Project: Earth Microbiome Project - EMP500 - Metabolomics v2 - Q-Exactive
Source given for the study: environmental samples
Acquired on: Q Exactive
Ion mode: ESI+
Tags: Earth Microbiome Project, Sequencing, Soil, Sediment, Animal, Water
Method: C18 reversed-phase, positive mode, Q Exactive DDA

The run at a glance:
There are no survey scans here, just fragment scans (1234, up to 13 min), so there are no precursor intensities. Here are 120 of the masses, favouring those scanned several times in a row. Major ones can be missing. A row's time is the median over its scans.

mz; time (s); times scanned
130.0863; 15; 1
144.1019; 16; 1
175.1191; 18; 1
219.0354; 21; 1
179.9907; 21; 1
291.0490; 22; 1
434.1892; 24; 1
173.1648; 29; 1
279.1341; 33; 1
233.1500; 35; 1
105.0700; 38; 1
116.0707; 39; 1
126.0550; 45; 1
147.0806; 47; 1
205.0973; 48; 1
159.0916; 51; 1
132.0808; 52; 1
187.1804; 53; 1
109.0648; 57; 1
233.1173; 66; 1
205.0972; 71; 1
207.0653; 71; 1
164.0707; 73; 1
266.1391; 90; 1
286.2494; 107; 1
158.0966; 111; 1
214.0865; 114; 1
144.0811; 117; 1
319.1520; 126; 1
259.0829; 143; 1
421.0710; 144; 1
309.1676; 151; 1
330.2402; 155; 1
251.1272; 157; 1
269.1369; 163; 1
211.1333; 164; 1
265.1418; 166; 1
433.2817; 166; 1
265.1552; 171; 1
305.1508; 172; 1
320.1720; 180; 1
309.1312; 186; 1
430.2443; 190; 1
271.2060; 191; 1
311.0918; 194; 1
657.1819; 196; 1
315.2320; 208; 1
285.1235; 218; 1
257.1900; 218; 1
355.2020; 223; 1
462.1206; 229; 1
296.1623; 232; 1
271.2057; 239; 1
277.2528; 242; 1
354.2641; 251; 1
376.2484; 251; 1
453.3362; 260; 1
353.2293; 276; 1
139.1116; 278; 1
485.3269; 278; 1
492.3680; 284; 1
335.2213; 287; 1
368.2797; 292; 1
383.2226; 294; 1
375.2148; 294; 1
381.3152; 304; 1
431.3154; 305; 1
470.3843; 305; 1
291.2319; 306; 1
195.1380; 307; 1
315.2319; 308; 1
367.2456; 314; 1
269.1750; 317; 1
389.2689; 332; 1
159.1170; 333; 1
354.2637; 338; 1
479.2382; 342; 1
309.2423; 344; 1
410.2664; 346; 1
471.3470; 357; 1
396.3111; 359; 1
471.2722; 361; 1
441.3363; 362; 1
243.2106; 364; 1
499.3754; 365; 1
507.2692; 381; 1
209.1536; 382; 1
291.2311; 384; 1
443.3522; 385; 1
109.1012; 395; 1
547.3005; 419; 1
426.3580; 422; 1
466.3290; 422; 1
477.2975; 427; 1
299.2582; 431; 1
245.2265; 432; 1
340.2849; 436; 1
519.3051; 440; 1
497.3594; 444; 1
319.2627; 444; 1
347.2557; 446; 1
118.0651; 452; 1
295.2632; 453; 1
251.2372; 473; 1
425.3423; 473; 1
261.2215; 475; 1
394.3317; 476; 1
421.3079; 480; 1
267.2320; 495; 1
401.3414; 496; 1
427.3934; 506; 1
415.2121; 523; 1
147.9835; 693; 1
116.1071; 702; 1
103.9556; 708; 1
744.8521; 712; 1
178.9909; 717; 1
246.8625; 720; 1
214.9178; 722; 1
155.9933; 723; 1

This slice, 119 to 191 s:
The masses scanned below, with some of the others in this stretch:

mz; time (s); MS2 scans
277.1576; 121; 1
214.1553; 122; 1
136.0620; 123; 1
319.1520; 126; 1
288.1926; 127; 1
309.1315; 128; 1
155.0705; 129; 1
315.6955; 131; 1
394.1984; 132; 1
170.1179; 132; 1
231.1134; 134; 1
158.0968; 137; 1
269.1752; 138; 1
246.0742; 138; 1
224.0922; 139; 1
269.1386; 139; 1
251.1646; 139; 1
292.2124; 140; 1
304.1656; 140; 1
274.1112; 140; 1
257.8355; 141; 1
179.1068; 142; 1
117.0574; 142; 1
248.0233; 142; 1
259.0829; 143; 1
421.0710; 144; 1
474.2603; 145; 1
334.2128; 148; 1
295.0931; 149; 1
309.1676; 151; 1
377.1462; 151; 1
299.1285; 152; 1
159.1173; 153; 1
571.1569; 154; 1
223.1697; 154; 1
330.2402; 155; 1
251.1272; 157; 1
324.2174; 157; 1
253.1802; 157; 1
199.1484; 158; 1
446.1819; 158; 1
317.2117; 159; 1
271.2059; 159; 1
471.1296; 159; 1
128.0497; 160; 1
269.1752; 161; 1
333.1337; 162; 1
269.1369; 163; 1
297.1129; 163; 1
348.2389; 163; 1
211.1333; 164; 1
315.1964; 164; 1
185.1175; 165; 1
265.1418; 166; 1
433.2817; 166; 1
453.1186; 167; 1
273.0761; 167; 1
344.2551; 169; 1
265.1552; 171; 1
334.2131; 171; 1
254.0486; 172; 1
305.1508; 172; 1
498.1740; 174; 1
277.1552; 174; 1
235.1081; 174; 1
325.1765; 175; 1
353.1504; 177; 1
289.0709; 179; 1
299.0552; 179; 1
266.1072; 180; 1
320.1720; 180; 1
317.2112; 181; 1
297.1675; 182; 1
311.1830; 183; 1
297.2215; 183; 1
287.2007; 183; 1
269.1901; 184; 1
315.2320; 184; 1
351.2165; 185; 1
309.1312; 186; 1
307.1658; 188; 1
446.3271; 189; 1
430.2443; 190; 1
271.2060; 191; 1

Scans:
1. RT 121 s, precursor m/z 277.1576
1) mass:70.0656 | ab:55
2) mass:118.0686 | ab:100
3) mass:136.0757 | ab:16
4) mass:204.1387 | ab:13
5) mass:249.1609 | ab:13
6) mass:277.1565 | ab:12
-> Tentative composition C12H25N2O3S+. This scan alone may not settle the call.
Fragment ions: m/z 277.1565 precursor | m/z 136.0757 C8H10NO+ | m/z 118.0686 C5H12NS+ | m/z 70.0656 C4H8N+

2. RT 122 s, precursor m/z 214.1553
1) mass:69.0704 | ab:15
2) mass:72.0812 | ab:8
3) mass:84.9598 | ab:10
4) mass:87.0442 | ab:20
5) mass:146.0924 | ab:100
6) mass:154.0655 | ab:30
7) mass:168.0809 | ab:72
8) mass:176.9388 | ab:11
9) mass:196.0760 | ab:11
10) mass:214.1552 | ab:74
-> C10H20N3O2+; most likely C10H19N3O2 as [M+H]+. No structure assigned.

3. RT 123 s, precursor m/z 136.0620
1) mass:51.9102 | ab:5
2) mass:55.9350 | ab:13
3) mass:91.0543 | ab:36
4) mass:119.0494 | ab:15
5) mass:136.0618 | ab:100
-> Composition C5H6N5+; not identified further. This scan alone may not settle the call.

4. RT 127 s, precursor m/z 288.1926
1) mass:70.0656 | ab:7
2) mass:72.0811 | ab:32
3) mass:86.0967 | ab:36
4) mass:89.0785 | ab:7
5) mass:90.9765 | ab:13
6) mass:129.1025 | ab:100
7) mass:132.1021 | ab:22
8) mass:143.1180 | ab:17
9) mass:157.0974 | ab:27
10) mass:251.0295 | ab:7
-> C13H26N3O4+; most likely C13H25N3O4 as [M+H]+. No structure assigned. Likely class: Carboxylic acids and derivatives.
Fragment ions: m/z 157.0974 C7H13N2O2+ | m/z 143.1180 C7H15N2O+ | m/z 132.1021 C6H14NO2+ | m/z 129.1025 C6H13N2O+ | m/z 86.0967 C5H12N+ | m/z 72.0811 C4H10N+ | m/z 70.0656 C4H8N+
Chance of each structure for C13H25N3O4 [M+H]+: Gly-Val-Leu, CC(C)CC(NC(=O)C(NC(=O)CN)C(C)C)C(=O)O 0.32 | Gly-Val-Ile, CCC(C)C(NC(=O)C(NC(=O)CN)C(C)C)C(=O)O 0.07 | none of these 0.61

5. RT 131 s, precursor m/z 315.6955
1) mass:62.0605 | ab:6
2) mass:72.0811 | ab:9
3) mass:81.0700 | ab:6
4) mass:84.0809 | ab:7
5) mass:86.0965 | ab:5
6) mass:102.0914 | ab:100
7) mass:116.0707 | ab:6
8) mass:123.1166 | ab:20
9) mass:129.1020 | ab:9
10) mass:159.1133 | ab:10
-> Small ions: 102.0914 C5H12NO+, 86.0965 C5H12N+, 84.0809 C5H10N+, 81.0700 C6H9+, 72.0811 C4H10N+, 62.0605 C2H8NO+. Formula: undetermined. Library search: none.

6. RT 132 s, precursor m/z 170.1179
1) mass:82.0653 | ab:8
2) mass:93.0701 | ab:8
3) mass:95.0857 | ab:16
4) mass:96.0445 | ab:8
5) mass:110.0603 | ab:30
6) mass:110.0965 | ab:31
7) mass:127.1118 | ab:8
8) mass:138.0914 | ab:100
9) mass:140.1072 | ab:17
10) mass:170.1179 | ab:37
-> Composition C9H16NO2+; not identified further.
Fragment ions: m/z 170.1179 precursor | m/z 140.1072 C8H14NO+ loss of CH2O | m/z 138.0914 C8H12NO+ loss of CH4O | m/z 127.1118 C8H15O+ loss of HNCO | m/z 110.0965 C7H12N+ loss of C2H4O2 | m/z 110.0603 C6H8NO+ loss of C3H8O | m/z 96.0445 C5H6NO+ loss of C4H10O | m/z 95.0857 C7H11+ loss of C2H5NO2 | m/z 93.0701 C7H9+ loss of C2H7NO2 | m/z 82.0653 C5H8N+ loss of C4H8O2

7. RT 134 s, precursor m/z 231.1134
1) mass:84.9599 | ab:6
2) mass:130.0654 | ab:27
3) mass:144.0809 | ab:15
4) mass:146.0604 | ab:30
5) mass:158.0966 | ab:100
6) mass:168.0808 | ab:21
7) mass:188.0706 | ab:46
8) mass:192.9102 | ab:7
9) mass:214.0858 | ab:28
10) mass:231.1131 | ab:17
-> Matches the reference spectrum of Tetrahydroharman-3-carboxylic acid. Formula C13H14N2O2, ion [M+H]+, structure CC1NC(C(=O)O)Cc2c1[nH]c1ccccc21. A positional isomer or stereoisomer could give the same spectrum.
Fragment ions: m/z 231.1131 precursor | m/z 214.0858 C13H12NO2+ loss of NH3 | m/z 188.0706 C11H10NO2+ loss of C2H5N | m/z 168.0808 C12H10N+ loss of CH5NO2 | m/z 158.0966 C11H12N+ loss of C2H3NO2 | m/z 146.0604 C9H8NO+ loss of C4H7NO | m/z 144.0809 C10H10N+ loss of C3H5NO2 | m/z 130.0654 C9H8N+ indolylmethyl (quinolinium)

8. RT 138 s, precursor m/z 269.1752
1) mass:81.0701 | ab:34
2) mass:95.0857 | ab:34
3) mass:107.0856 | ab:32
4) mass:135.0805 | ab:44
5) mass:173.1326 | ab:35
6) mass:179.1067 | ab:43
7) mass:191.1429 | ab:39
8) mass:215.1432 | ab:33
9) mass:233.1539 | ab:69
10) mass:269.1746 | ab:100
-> C15H25O4+; most likely C15H24O4 as [M+H]+. No structure assigned.
Fragment ions: m/z 269.1746 precursor | m/z 233.1539 C15H21O2+ loss of 2 H2O | m/z 215.1432 C15H19O+ loss of 3 H2O | m/z 191.1429 C13H19O+ loss of C2H6O3 | m/z 179.1067 C11H15O2+ loss of C4H10O2 | m/z 173.1326 C13H17+ | m/z 135.0805 C9H11O+ | m/z 107.0856 C8H11+ | m/z 95.0857 C7H11+ | m/z 81.0701 C6H9+
Chance of each structure for C15H24O4 [M+H]+: Deoxydihydro-artemisinin, CC1CCC2C(C)C(O)OC3OC4(C)CCC1C32O4 0.10 | CC1CCC2C(C)COC3OC4(C)CCC1C32OO4 0.03 | none of these 0.87

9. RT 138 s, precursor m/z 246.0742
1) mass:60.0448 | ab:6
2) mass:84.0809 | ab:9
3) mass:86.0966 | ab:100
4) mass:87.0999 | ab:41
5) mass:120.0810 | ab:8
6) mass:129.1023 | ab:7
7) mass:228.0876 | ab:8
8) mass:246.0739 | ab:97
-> Small ions: 129.1023 C6H13N2O+, 120.0810 C8H10N+, 86.0966 C5H12N+, 84.0809 C5H10N+, 60.0448 C2H6NO+. Often a marker: 86.0966 (leucine or isoleucine immonium); isomers are possible. Formula: undetermined. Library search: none.

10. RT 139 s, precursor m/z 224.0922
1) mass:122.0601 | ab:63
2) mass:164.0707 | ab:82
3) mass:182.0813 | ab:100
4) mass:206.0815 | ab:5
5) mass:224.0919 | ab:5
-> C11H14NO4+; most likely C11H13NO4 as [M+H]+. No structure assigned.
Fragment ions: m/z 224.0919 precursor | m/z 206.0815 C11H12NO3+ loss of H2O | m/z 182.0813 C9H12NO3+ loss of C2H2O | m/z 164.0707 C9H10NO2+ loss of C2H4O2 | m/z 122.0601 C7H8NO+
Chance of each structure for C11H13NO4 [M+H]+: 3-(3-acetamido-4-hydroxyphenyl)propanoic acid, CC(=O)Nc1cc(CCC(=O)O)ccc1O 0.26 | none of these 0.74

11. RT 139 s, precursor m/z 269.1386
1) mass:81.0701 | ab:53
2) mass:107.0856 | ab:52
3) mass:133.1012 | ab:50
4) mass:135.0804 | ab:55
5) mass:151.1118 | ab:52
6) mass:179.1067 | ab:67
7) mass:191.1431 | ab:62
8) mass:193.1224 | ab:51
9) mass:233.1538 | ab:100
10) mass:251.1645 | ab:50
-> Tentative composition C14H21O5+.
Fragment ions: m/z 193.1224 C12H17O2+ loss of C2H4O3 | m/z 191.1431 C13H19O+ loss of CH2O4 | m/z 179.1067 C11H15O2+ loss of C3H6O3 | m/z 151.1118 C10H15O+ | m/z 135.0804 C9H11O+ | m/z 107.0856 C8H11+ | m/z 81.0701 C6H9+

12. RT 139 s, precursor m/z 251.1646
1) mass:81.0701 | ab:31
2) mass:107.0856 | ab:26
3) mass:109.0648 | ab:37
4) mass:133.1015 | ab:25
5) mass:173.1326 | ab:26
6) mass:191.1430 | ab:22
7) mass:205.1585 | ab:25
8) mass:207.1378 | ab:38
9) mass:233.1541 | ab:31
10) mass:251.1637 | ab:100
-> Comes out with scan 8, and together they fit one molecule, C15H24O4, as [M+H]+ there and [M+H-H2O]+ here. The ion is then C15H23O3+.
Fragment ions: m/z 251.1637 precursor | m/z 233.1541 C15H21O2+ loss of H2O | m/z 207.1378 C13H19O2+ loss of C2H4O | m/z 205.1585 C14H21O+ loss of CH2O2 | m/z 191.1430 C13H19O+ loss of C2H4O2 | m/z 173.1326 C13H17+ loss of C2H6O3 | m/z 109.0648 C7H9O+ | m/z 107.0856 C8H11+ | m/z 81.0701 C6H9+

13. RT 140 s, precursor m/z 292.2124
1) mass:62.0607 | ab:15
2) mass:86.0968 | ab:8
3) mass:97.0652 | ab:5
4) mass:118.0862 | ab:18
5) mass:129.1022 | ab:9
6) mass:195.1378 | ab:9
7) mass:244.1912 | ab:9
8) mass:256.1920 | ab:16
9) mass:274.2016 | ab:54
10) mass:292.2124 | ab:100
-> C14H30NO5+; most likely C14H29NO5 as [M+H]+. No structure assigned.
Fragment ions: m/z 292.2124 precursor | m/z 274.2016 C14H28NO4+ loss of H2O | m/z 244.1912 C13H26NO3+ loss of CH4O2 | m/z 195.1378 C12H19O2+ | m/z 118.0862 C5H12NO2+ | m/z 97.0652 C6H9O+ | m/z 86.0968 C5H12N+ | m/z 62.0607 C2H8NO+

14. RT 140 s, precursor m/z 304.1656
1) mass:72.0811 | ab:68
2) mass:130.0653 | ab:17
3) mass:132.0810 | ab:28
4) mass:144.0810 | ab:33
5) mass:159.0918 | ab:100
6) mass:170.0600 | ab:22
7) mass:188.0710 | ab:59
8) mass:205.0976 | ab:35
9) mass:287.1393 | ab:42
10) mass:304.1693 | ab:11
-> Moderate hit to Val-trp, CC(C)C(N)C(=O)NC(Cc1c[nH]c2ccccc12)C(=O)O; C16H21N3O3 as [M+H]+. The formula is firmer than the structure. Compound class: Organic acids and derivatives / Carboxylic acids and derivatives.
Fragment ions: m/z 304.1693 precursor | m/z 287.1393 C16H19N2O3+ loss of NH3 | m/z 205.0976 C11H13N2O2+ loss of C5H9NO | m/z 188.0710 C11H10NO2+ | m/z 170.0600 C11H8NO+ | m/z 159.0918 C10H11N2+ | m/z 144.0810 C10H10N+ | m/z 132.0810 C9H10N+ | m/z 130.0653 C9H8N+ | m/z 72.0811 C4H10N+

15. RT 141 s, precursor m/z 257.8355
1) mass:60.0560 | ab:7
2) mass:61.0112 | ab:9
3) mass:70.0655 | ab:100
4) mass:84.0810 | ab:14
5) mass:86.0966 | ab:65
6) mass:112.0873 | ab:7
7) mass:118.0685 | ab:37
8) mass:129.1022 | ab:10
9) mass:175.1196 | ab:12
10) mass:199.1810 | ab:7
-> Formula: undetermined. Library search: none.

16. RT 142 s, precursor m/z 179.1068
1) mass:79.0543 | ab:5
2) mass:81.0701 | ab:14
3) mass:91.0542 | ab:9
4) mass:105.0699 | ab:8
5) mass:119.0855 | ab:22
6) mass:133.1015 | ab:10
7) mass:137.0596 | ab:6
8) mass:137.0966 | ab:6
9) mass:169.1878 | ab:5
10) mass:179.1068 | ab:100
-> Composition C11H15O2+; not identified further.
Fragment ions: m/z 179.1068 precursor | m/z 137.0966 C9H13O+ loss of C2H2O | m/z 137.0596 C8H9O2+ loss of C3H6 | m/z 119.0855 C9H11+ loss of C2H4O2 | m/z 105.0699 C8H9+ loss of C3H6O2 | m/z 91.0542 C7H7+ loss of C4H8O2 | m/z 81.0701 C6H9+ loss of C5H6O2 | m/z 79.0543 C6H7+
Chance of each structure: Loliolide, CC1(C)CC(O)CC2(C)OC(=O)C=C12 as [M+H-H2O]+ 0.24 | nona-2,4,6,8-tetraenyl acetate, C=CC=CC=CC=CCOC(C)=O as [M+H]+ 0.03 | none of these 0.73

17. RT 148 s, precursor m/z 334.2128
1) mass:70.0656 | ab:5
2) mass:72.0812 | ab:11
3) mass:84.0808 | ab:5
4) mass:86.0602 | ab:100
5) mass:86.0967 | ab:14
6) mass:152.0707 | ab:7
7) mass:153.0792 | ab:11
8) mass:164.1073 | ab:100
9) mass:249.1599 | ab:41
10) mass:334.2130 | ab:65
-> C18H28N3O3+; most likely C18H27N3O3 as [M+H]+. No structure assigned.
Fragment ions: m/z 334.2130 precursor | m/z 249.1599 C14H21N2O2+ loss of C4H7NO | m/z 164.1073 C10H14NO+ | m/z 153.0792 C8H11NO2+• | m/z 152.0707 C8H10NO2+ | m/z 86.0967 C5H12N+ | m/z 86.0602 C4H8NO+ | m/z 84.0808 C5H10N+ | m/z 72.0812 C4H10N+ | m/z 70.0656 C4H8N+

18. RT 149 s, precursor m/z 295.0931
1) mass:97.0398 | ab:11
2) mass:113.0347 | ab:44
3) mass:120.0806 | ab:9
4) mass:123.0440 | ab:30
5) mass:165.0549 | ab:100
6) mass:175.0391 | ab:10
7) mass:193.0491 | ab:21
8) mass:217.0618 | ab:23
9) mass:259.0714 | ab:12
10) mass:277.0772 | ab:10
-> Losses from the precursor: 2 H2O to 259.0714. Small ions: 123.0440 C7H7O2+, 120.0806 C8H10N+, 113.0347 C4H5N2O2+, 97.0398 C4H5N2O+. Ranked ion formulas (unconfirmed): C13H15N2O6+ 0.08. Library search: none.

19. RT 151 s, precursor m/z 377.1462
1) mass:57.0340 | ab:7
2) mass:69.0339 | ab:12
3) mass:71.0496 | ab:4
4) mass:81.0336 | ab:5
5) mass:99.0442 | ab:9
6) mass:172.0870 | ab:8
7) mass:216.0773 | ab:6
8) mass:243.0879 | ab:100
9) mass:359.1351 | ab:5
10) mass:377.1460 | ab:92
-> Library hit: Riboflavin; C17H20N4O6; [M+H]+; Cc1cc2nc3c(=O)[nH]c(=O)nc-3n(CC(O)C(O)C(O)CO)c2cc1C. (Organoheterocyclic compounds / Pteridines and derivatives).
Fragment ions: m/z 377.1460 precursor | m/z 359.1351 C17H19N4O5+ loss of H2O | m/z 243.0879 C12H11N4O2+ (*n1c2nc(=O)[nH]c(=O)c-2nc2cc(C)c(C)cc21) | m/z 216.0773 C11H10N3O2+ | m/z 172.0870 C10H10N3+ | m/z 99.0442 C5H7O2+ | m/z 81.0336 C5H5O+ | m/z 71.0496 C4H7O+ | m/z 69.0339 C4H5O+ | m/z 57.0340 C3H5O+

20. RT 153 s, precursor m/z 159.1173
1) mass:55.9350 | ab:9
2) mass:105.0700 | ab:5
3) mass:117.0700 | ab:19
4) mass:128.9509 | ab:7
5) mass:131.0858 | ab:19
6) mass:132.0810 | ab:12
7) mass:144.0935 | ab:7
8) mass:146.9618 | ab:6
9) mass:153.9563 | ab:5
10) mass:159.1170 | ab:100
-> Composition C12H15+; not identified further.
Fragment ions: m/z 159.1170 precursor | m/z 144.0935 C11H12+• | m/z 131.0858 C10H11+ loss of C2H4 | m/z 117.0700 C9H9+ loss of C3H6 | m/z 105.0700 C8H9+ loss of C4H6
Chance of each structure for C12H16O [M+H-H2O]+: 4,6-dimethyl-1,2,3,4-tetrahydronaphthalen-1-ol, Cc1ccc2c(c1)C(C)CCC2O 0.09 | 1,6-dimethyl-3,4-dihydro-2H-naphthalen-1-ol, Cc1ccc2c(c1)CCCC2(C)O 0.09 | 4,5-dimethyl-1,2,3,4-tetrahydronaphthalen-1-ol, Cc1cccc2c1C(C)CCC2O 0.05 | 2,2,5-trimethyl-1,3-dihydroinden-1-ol, Cc1ccc2c(c1)CC(C)(C)C2O 0.03 | none of these 0.74

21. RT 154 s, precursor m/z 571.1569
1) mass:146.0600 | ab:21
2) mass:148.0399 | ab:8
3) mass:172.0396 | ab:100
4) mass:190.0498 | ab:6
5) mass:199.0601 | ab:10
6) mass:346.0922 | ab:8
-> Ranked ion formulas (unconfirmed): C27H27N2O12+ 0.12. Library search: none.

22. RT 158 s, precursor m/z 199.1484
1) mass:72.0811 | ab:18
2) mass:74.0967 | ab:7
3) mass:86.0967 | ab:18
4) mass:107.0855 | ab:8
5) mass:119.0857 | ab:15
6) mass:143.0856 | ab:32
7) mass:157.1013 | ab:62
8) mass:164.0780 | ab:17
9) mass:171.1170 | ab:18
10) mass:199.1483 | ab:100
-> Losses from the precursor: C2H4 to 171.1170, C3H6 to 157.1013, C4H8 to 143.0856. Small ions: 171.1170 C13H15+, 157.1013 C12H13+, 143.0856 C11H11+, 119.0857 C9H11+, 107.0855 C8H11+. Formula: undetermined. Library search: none.

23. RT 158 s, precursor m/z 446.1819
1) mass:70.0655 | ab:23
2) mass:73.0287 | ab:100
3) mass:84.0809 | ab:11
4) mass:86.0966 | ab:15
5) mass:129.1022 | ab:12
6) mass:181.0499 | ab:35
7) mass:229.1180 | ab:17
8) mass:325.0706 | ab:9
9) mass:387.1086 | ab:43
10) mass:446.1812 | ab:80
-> Losses from the precursor: C3H9N to 387.1086. Small ions: 129.1022 C6H13N2O+, 86.0966 C5H12N+, 84.0809 C5H10N+, 73.0287 C3H5O2+, 70.0655 C4H8N+. Often a marker: 86.0966 (leucine or isoleucine immonium), 70.0655 (proline immonium); isomers are possible. Formula: undetermined. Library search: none.

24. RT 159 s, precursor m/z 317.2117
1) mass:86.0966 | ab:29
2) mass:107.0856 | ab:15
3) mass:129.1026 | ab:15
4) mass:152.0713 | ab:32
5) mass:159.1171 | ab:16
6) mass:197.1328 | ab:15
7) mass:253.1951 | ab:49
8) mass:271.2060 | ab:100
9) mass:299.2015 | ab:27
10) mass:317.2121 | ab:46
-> Losses from the precursor: H2O to 299.2015, CH2O2 to 271.2060, CH2O2 + H2O to 253.1951. Small ions: 159.1171 C12H15+, 129.1026 C6H13N2O+, 107.0856 C8H11+, 86.0966 C5H12N+. Often a marker: 86.0966 (leucine or isoleucine immonium); isomers are possible. Formula: undetermined. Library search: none.

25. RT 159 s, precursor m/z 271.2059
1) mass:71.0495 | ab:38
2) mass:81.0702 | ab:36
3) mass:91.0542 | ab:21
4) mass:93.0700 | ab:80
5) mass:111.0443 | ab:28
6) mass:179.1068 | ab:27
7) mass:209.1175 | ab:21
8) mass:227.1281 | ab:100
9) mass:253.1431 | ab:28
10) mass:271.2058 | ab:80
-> Composition C19H27O+; not identified further. Likely class: Steroids and steroid derivatives. This scan alone may not settle the call.
Fragment ions: m/z 271.2058 precursor | m/z 93.0700 C7H9+ | m/z 91.0542 C7H7+ | m/z 81.0702 C6H9+ | m/z 71.0495 C4H7O+

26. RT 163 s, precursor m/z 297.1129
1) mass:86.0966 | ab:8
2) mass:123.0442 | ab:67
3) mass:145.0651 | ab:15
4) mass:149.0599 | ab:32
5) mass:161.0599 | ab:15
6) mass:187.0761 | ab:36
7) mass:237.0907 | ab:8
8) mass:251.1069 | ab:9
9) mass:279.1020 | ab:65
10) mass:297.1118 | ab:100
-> Losses from the precursor: H2O to 279.1020, CH2O2 to 251.1069, C2H4O2 to 237.0907. Small ions: 123.0442 C7H7O2+, 86.0966 C5H12N+. Formula: undetermined. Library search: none.

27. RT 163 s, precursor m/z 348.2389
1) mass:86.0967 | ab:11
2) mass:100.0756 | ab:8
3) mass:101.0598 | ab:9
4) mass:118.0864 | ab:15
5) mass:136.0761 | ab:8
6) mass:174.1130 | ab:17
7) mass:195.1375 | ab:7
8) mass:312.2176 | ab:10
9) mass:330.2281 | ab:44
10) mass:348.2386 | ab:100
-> C17H34NO6+; most likely C17H33NO6 as [M+H]+. No structure assigned.
Fragment ions: m/z 348.2386 precursor | m/z 330.2281 C17H32NO5+ loss of H2O | m/z 312.2176 C17H30NO4+ loss of 2 H2O | m/z 174.1130 C8H16NO3+ | m/z 136.0761 C8H10NO+ | m/z 118.0864 C5H12NO2+ | m/z 101.0598 C5H9O2+ | m/z 100.0756 C5H10NO+ | m/z 86.0967 C5H12N+

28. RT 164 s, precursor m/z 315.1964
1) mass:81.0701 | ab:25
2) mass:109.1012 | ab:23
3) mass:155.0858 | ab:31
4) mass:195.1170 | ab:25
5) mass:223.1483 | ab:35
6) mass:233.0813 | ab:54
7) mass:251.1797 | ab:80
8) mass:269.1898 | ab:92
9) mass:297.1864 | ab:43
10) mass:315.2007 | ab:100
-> Losses from the precursor: H2O to 297.1864, CH2O2 to 269.1898, CH2O2 + H2O to 251.1797. Small ions: 155.0858 C12H11+, 109.1012 C8H13+, 81.0701 C6H9+. Formula: undetermined. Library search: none.

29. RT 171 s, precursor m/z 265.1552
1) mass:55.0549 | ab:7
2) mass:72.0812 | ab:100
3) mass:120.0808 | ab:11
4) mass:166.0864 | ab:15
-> [M+H]+ of C14H20N2O3; probably Valylphenylalanine, CC(C)C(N)C(=O)NC(Cc1ccccc1)C(=O)O or a near isomer. Likely class: Carboxylic acids and derivatives.
Fragment ions: m/z 166.0864 C9H12NO2+ loss of C5H9NO | m/z 120.0808 C8H10N+ | m/z 72.0812 C4H10N+ | m/z 55.0549 C4H7+

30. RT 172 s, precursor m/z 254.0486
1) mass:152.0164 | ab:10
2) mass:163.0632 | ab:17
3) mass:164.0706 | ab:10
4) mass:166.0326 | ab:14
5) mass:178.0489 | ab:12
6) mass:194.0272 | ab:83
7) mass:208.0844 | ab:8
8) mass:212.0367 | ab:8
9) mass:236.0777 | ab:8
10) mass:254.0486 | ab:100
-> C11H12NO4S+; most likely C11H11NO4S as [M+H]+. No structure assigned.
Fragment ions: m/z 254.0486 precursor | m/z 212.0367 C9H10NO3S+ loss of C2H2O | m/z 194.0272 C9H8NO2S+ loss of C2H4O2 | m/z 166.0326 C8H8NOS+ loss of C3H4O3 | m/z 164.0706 C9H10NO2+ loss of C2H2O2S | m/z 163.0632 C9H9NO2+• | m/z 152.0164 C7H6NOS+

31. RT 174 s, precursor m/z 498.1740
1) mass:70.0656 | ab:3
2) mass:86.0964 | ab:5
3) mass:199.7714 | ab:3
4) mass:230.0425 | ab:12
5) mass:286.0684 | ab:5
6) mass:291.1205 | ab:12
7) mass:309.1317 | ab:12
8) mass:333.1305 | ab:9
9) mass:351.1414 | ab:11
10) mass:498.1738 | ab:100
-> Ranked ion formulas (unconfirmed): C24H29NNaO9+ 0.53. The first would be C24H29NO9 as [M+Na]+. Under C24H29NNaO9+: assigned ions: 351.1414 C16H24NaO7+, 333.1305 C16H22NaO6+, 309.1317 C14H22NaO6+, 291.1205 C14H20NaO5+, 286.0684 C13H13NNaO5+, 230.0425 C10H9NNaO4+, 86.0964 C5H12N+, 70.0656 C4H8N+. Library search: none.

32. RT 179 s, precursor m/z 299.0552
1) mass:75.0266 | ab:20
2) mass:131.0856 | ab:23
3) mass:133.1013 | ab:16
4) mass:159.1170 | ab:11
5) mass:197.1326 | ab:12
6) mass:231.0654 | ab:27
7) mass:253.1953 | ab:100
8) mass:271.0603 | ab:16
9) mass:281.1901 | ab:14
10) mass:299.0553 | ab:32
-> C16H11O6+; most likely C16H10O6 as [M+H]+. No structure assigned.

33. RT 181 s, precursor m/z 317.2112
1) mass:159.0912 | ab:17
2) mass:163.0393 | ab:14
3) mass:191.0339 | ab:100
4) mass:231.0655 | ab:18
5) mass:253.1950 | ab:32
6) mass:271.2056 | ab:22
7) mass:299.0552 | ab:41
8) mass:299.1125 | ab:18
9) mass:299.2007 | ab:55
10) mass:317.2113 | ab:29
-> Losses from the precursor: H2O to 299.2007, CH2O2 to 271.2056, CH2O2 + H2O to 253.1950. Formula: undetermined. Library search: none.

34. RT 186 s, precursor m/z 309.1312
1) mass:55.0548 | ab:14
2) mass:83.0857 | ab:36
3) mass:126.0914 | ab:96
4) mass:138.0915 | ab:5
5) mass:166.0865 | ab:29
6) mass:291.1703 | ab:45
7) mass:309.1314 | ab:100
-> Small ions: 166.0865 C9H12NO2+, 126.0914 C7H12NO+, 83.0857 C6H11+, 55.0548 C4H7+. Formula: undetermined. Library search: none.

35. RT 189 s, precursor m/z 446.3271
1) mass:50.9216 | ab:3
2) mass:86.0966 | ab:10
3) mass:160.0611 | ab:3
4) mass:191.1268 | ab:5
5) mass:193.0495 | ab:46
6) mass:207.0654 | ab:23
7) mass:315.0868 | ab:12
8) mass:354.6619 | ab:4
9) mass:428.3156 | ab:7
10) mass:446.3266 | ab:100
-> Tentative composition C27H44NO4+.
Fragment ions: m/z 446.3266 precursor | m/z 428.3156 C27H42NO3+ loss of H2O | m/z 207.0654 C11H11O4+ | m/z 193.0495 C10H9O4+ | m/z 160.0611 C6H10NO4+ | m/z 86.0966 C5H12N+

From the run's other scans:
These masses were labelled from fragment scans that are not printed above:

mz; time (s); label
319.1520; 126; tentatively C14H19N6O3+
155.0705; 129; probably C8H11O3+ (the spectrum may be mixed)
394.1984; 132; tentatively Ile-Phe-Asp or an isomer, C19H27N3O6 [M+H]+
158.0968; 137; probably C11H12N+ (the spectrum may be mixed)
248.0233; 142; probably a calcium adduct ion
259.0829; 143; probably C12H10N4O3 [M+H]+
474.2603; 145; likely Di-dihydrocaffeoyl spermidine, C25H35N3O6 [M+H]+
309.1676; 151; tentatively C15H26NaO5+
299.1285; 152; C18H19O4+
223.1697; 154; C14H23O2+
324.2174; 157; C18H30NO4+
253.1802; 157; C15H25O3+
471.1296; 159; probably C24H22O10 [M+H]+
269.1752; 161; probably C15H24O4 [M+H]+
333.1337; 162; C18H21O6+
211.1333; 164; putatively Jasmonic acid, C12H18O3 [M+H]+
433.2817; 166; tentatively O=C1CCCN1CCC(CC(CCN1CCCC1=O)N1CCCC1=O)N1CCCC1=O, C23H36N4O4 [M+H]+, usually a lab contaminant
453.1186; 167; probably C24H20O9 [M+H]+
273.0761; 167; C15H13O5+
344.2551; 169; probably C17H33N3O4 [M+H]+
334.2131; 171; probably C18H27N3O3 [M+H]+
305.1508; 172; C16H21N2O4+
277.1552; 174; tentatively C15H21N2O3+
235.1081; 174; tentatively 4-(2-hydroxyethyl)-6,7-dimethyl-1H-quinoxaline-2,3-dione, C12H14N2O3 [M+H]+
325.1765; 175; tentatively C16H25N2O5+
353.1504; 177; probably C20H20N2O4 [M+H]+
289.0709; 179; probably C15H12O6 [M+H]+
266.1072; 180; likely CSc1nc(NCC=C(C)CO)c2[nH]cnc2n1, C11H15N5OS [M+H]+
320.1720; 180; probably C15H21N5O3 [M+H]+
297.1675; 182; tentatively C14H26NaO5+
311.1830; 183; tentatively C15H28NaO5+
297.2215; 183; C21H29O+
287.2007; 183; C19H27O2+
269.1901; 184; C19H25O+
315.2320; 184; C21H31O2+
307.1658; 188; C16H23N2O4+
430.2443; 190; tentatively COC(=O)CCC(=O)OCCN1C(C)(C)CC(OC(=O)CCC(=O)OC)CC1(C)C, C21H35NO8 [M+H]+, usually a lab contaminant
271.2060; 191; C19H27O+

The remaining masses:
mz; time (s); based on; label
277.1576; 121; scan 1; tentatively C12H25N2O3S+
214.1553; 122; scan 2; probably C10H19N3O2 [M+H]+
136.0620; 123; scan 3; probably C5H6N5+
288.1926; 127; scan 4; probably C13H25N3O4 [M+H]+
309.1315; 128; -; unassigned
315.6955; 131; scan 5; unassigned
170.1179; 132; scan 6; C9H16NO2+
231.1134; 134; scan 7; putatively Tetrahydroharman-3-carboxylic acid, C13H14N2O2 [M+H]+
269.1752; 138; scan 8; probably C15H24O4 [M+H]+
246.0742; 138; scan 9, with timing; probably [M+Na]+ of the molecule that gives 224.0922 (C11H13NO4)
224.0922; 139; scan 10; probably C11H13NO4 [M+H]+
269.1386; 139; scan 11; tentatively C14H21O5+
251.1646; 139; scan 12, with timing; probably [M+H-H2O]+ of the molecule that gives 269.1752 (C15H24O4)
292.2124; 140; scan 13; probably C14H29NO5 [M+H]+
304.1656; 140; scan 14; tentatively Val-trp or an isomer, C16H21N3O3 [M+H]+
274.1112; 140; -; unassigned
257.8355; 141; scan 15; unassigned
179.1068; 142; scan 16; C11H15O2+
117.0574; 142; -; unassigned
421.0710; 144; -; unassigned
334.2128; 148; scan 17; probably C18H27N3O3 [M+H]+
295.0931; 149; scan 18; unassigned
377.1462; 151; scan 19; putatively Riboflavin, C17H20N4O6 [M+H]+
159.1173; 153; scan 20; C12H15+
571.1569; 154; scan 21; unassigned
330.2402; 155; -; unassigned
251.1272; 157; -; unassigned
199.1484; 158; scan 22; unassigned
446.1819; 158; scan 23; unassigned
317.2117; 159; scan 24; unassigned
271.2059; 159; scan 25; probably C19H27O+
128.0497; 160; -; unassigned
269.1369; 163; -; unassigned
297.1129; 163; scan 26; unassigned
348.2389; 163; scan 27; probably C17H33NO6 [M+H]+
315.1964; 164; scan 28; unassigned
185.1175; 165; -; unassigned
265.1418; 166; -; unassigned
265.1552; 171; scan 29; likely Valylphenylalanine or an isomer, C14H20N2O3 [M+H]+
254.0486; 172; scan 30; probably C11H11NO4S [M+H]+
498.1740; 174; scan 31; unassigned
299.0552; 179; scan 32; probably C16H10O6 [M+H]+
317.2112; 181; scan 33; unassigned
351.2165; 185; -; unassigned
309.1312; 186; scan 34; unassigned
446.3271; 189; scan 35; tentatively C27H44NO4+

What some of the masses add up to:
- At 138 s, 2 masses probably come from one molecule, C15H24O4: 269.1752 [M+H]+ and 251.1646 [M+H-H2O]+.
- At 139 s, 2 masses probably come from one molecule, C11H13NO4: 224.0922 [M+H]+ and 246.0742 [M+Na]+.